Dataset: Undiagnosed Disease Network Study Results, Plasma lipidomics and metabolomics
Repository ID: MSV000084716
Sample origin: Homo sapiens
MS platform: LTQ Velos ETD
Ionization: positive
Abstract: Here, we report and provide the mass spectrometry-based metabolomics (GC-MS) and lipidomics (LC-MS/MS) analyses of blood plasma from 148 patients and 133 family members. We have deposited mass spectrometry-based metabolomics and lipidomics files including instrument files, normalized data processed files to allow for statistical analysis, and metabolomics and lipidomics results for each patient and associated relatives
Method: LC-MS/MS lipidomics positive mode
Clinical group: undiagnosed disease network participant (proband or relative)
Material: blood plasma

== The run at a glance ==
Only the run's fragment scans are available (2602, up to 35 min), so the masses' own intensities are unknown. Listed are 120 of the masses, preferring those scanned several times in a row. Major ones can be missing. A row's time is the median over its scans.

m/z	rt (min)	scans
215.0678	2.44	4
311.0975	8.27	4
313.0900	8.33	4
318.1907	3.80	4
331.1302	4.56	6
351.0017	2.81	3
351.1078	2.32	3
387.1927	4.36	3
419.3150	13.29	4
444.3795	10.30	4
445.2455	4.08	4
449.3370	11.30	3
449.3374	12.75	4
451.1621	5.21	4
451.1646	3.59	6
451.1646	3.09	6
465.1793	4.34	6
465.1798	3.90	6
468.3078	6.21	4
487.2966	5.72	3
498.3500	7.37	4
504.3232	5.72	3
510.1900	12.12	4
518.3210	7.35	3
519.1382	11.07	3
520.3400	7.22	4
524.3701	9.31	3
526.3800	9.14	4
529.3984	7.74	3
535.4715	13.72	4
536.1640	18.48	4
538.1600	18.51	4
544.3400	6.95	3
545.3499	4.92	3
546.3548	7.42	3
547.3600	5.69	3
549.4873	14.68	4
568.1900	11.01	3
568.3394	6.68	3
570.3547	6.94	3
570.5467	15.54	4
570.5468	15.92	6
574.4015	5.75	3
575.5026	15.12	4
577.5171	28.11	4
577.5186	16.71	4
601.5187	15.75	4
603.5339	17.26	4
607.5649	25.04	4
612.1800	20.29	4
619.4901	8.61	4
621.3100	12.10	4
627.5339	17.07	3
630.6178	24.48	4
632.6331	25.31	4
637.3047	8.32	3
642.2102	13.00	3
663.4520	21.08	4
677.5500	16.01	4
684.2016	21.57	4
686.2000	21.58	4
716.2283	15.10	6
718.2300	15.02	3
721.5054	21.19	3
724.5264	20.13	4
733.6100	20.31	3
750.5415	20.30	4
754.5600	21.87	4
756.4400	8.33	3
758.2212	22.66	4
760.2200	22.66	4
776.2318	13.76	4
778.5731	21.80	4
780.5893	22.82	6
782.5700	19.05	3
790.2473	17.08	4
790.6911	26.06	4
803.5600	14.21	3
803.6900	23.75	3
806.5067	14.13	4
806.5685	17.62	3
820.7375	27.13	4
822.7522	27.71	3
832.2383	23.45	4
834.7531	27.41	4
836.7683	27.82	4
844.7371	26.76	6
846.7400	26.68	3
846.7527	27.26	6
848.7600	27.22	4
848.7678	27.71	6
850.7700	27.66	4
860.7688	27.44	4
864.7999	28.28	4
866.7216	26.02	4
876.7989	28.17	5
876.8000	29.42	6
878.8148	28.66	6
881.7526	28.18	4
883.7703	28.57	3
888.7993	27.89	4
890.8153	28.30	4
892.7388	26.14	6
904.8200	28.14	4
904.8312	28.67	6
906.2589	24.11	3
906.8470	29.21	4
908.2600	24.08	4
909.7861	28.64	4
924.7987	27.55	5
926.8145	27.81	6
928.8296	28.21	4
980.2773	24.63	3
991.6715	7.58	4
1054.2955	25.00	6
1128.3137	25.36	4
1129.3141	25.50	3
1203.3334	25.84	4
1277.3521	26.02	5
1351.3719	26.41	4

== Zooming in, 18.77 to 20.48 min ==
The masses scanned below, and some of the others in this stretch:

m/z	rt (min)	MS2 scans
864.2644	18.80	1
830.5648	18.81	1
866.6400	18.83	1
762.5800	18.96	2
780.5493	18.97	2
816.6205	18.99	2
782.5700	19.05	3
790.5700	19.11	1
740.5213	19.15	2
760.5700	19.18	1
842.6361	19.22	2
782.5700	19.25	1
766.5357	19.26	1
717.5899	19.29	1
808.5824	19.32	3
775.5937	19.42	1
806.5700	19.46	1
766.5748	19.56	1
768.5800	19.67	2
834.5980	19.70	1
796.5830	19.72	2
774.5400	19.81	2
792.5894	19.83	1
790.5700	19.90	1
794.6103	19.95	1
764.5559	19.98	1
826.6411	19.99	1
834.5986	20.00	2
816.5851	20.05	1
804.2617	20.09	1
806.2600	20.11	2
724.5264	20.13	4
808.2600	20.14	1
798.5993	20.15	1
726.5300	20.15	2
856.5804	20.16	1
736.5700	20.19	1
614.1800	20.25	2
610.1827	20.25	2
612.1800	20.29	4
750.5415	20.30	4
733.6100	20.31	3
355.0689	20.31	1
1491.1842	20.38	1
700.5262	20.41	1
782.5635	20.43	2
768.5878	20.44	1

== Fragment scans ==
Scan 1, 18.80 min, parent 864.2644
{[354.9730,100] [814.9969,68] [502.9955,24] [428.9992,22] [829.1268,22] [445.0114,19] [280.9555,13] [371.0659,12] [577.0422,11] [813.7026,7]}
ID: Reads as siloxane background ion. This scan alone may not settle the call.

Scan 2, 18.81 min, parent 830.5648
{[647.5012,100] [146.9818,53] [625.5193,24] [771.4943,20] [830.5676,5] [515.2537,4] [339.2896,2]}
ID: C46H82NNaO8P+; most likely C46H82NO8P as [M+Na]+. No structure assigned.
Peak assignments:
  830.5676 C46H82NNaO8P+ (precursor)
  771.4943 C43H73NaO8P+ (loss of C3H9N)
  146.9818 C2H5NaO4P+

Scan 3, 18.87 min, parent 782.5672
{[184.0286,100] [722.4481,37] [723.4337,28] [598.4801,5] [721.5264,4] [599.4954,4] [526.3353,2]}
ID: Ion formula probably C44H81NO8P+. This scan alone may not settle the call.
Peak assignments:
  598.4801 C31H69NO7P+ (loss of C13H12O)
  184.0286 C8H9O3P+•

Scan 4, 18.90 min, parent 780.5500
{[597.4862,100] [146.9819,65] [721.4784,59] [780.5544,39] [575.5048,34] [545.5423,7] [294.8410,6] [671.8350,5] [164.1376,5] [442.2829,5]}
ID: C42H80NNaO8P+; most likely C42H80NO8P as [M+Na]+. No structure assigned.
Peak assignments:
  780.5544 C42H80NNaO8P+ (precursor)
  721.4784 C39H71NaO8P+ (loss of C3H9N)
  575.5048 C37H67O4+
  146.9819 C2H5NaO4P+

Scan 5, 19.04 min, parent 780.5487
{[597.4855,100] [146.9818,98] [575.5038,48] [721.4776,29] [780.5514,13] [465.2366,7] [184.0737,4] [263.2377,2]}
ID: C42H80NNaO8P+; most likely C42H80NO8P as [M+Na]+. No structure assigned.
Peak assignments:
  780.5514 C42H80NNaO8P+ (precursor)
  721.4776 C39H71NaO8P+ (loss of C3H9N)
  575.5038 C37H67O4+
  465.2366 C23H39NaO6P+
  146.9818 C2H5NaO4P+

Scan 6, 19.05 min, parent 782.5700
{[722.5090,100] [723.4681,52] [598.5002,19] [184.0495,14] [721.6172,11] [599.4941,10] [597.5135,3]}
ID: A weak lead: PC 36:4, C44H80NO8P, [M+H]+. This scan alone may not settle the call.
Peak assignments:
  722.5090 C41H73NO7P+ (loss of C3H8O)
  598.5002 C42H64NO+

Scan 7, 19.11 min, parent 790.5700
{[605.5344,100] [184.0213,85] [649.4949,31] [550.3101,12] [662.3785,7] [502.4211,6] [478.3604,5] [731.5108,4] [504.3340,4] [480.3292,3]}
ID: Ion formula probably C46H81NO7P+. This scan alone may not settle the call.

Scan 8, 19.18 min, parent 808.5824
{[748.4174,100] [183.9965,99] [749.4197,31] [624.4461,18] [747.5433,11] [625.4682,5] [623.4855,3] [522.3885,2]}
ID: The ion is C46H83NO8P+. This scan alone may not settle the call. Much of the strong signal is not assigned to this ion.

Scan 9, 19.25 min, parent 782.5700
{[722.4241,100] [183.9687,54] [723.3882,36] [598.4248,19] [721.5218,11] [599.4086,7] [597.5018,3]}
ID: Ion formula probably C44H81NO8P+. This scan alone may not settle the call. Much of the strong signal is not assigned to this ion.

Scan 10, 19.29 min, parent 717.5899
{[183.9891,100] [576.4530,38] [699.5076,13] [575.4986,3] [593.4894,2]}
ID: The ion is C40H82N2O6P+. This scan alone may not settle the call.

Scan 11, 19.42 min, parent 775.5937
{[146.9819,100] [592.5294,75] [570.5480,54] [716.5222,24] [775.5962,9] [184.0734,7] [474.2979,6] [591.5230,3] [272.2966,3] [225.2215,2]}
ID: Ion formula probably C42H84N2O8P+. This scan alone may not settle the call.
Peak assignments:
  775.5962 C42H84N2O8P+ (precursor)
  716.5222 C39H75NO8P+ (loss of C3H9N)
  592.5294 C37H70NO4+ (loss of C5H14NO4P)
  474.2979 C24H45NO6P+
  184.0734 C5H15NO4P+

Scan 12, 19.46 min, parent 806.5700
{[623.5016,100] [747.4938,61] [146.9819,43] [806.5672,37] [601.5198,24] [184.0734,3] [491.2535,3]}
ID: Likely the lipid PC 36:3 (C44H82NO8P, [M+Na]+).
Peak assignments:
  806.5672 C44H82NNaO8P+ (precursor)
  747.4938 C41H73NaO8P+ (loss of C3H9N)
  601.5198 C39H69O4+
  146.9819 C2H5NaO4P+

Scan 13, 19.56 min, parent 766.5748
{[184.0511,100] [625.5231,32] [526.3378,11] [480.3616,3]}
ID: Ion formula probably C44H81NO7P+. This scan alone may not settle the call.
Peak assignments:
  184.0511 C12H8O2+•

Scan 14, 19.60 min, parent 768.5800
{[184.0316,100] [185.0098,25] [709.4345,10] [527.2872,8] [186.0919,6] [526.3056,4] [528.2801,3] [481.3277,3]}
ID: Ion formula probably C44H81NO7P+. The selected precursor is its M+2 isotope peak.

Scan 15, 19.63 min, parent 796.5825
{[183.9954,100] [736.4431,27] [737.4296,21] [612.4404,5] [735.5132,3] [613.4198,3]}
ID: Ion formula probably C45H83NO8P+.
Peak assignments:
  612.4404 C34H63NO6P+ (loss of C11H20O2)

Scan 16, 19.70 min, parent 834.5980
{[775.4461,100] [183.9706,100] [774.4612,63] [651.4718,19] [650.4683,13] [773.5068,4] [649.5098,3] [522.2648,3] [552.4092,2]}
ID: Ion formula probably C48H85NO8P+. This scan alone may not settle the call. Much of the strong signal is not assigned to this ion.

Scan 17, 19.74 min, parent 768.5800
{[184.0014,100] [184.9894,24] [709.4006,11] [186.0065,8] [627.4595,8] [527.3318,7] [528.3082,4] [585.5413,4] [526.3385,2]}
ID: A weak lead: PC 36:3, C44H82NO8P, [M+H-H2O]+. The selected precursor is its M+2 isotope peak.

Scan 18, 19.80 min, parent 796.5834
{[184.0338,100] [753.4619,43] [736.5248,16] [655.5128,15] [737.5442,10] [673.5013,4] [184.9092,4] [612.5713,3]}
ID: Ion formula probably C45H83NO8P+. This scan alone may not settle the call.

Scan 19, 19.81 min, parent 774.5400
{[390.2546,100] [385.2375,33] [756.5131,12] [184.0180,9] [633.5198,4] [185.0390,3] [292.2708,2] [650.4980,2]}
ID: The ion is C45H77NO7P+. Class: Glycerophospholipids. This scan alone may not settle the call.
Peak assignments:
  385.2375 C24H33O4+

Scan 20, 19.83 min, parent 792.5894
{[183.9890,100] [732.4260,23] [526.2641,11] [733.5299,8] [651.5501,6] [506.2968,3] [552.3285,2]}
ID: Ion formula probably C46H83NO7P+. This scan alone may not settle the call.

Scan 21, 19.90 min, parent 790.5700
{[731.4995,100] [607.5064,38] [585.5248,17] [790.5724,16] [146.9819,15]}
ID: C44H82NNaO7P+; most likely C44H82NO7P as [M+Na]+. No structure assigned. Class: Glycerophospholipids.
Peak assignments:
  790.5724 C44H82NNaO7P+ (precursor)
  731.4995 C41H73NaO7P+ (loss of C3H9N)
  585.5248 C39H69O3+
  146.9819 C2H5NaO4P+

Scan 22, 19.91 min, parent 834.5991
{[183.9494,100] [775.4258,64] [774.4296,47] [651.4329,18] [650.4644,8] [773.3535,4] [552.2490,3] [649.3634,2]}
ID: Ion formula probably C48H85NO8P+. This scan alone may not settle the call. Much of the strong signal is not assigned to this ion.

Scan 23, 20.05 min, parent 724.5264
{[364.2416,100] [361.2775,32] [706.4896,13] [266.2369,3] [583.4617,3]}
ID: Ion formula probably C41H75NO7P+. Class: Glycerophospholipids. This scan alone may not settle the call.
Peak assignments:
  361.2775 C26H35N+•

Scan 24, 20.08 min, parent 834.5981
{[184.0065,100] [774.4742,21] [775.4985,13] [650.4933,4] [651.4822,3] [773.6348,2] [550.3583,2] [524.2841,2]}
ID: Ion formula probably C48H85NO8P+. This scan alone may not settle the call.

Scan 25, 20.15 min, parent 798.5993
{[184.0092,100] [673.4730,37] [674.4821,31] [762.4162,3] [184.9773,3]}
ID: The ion is C45H85NO8P+. This scan alone may not settle the call.

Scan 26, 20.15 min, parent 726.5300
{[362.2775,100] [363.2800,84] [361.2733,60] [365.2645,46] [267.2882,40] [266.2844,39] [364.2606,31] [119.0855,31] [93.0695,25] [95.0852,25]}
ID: Low-mass fragments fit 119.0855 C9H11+, 95.0852 C7H11+, 93.0695 C7H9+.

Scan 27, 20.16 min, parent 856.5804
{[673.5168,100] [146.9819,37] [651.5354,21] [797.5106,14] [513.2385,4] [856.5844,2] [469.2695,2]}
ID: A weak lead: PC 40:6, C48H84NO8P, [M+Na]+.
Peak assignments:
  856.5844 C48H84NNaO8P+ (precursor)
  797.5106 C45H75NaO8P+ (loss of C3H9N)
  651.5354 C43H71O4+
  513.2385 C27H39NaO6P+
  146.9819 C2H5NaO4P+

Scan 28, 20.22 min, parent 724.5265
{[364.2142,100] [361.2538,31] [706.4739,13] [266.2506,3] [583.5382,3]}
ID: Ion formula probably C41H75NO7P+. This scan alone may not settle the call.

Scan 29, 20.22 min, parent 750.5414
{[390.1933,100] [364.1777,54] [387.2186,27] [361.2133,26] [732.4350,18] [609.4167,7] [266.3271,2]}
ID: Ion formula probably C43H77NO7P+. This scan alone may not settle the call.

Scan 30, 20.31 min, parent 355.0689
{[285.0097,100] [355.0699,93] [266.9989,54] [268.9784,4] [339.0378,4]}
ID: Reads as siloxane background ion.

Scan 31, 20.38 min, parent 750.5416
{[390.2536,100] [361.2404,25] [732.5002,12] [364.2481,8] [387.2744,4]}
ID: The ion is C43H77NO7P+. This scan alone may not settle the call.
Peak assignments:
  364.2481 C21H34NO4+
  361.2404 C25H31NO+•

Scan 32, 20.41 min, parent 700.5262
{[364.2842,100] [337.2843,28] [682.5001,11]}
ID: Ion formula probably C39H75NO7P+.
Peak assignments:
  364.2842 C22H38NO3+

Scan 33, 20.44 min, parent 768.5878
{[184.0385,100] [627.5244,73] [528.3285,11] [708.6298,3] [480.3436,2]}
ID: C44H83NO7P+; most likely C44H82NO7P as [M+H]+. No structure assigned.
Peak assignments:
  184.0385 C11H6NO2+

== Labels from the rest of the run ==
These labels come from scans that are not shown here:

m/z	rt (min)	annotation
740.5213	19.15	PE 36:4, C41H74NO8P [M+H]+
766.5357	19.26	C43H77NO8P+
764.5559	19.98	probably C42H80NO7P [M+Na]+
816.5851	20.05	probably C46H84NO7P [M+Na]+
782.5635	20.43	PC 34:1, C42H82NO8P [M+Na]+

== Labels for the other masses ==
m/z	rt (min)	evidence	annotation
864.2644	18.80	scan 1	probably a siloxane background ion
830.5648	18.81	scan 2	probably C46H82NO8P [M+Na]+
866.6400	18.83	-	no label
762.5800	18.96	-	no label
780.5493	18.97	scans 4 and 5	probably C42H80NO8P [M+Na]+
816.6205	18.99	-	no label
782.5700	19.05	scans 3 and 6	tentatively PC 36:4, C44H80NO8P [M+H]+
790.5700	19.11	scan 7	tentatively C46H81NO7P+
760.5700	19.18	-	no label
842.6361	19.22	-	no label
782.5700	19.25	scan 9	tentatively C44H81NO8P+ (the spectrum may be mixed)
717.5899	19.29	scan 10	probably C40H82N2O6P+
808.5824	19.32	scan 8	probably C46H83NO8P+ (the spectrum may be mixed)
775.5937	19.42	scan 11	tentatively C42H84N2O8P+
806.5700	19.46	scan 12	likely PC 36:3, C44H82NO8P [M+Na]+
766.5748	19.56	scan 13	tentatively C44H81NO7P+
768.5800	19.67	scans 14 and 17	perhaps an isotope peak of C44H81NO7P+
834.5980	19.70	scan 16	tentatively C48H85NO8P+ (the spectrum may be mixed)
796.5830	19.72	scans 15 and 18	tentatively C45H83NO8P+
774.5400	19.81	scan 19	probably C45H77NO7P+
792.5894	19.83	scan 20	tentatively C46H83NO7P+
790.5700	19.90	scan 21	probably C44H82NO7P [M+Na]+
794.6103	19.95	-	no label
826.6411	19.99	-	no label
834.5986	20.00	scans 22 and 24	tentatively C48H85NO8P+ (the spectrum may be mixed)
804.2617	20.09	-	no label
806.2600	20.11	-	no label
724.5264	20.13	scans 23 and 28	tentatively C41H75NO7P+
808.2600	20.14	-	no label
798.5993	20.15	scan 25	probably C45H85NO8P+
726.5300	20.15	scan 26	no label
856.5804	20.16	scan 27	tentatively PC 40:6, C48H84NO8P [M+Na]+
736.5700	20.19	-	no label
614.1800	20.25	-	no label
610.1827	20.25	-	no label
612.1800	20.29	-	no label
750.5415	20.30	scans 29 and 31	tentatively C43H77NO7P+
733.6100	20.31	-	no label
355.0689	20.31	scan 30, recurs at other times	probably a siloxane background ion (perhaps background, or a peak's tail)
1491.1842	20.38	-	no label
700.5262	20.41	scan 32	tentatively C39H75NO7P+
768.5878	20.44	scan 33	probably C44H82NO7P [M+H]+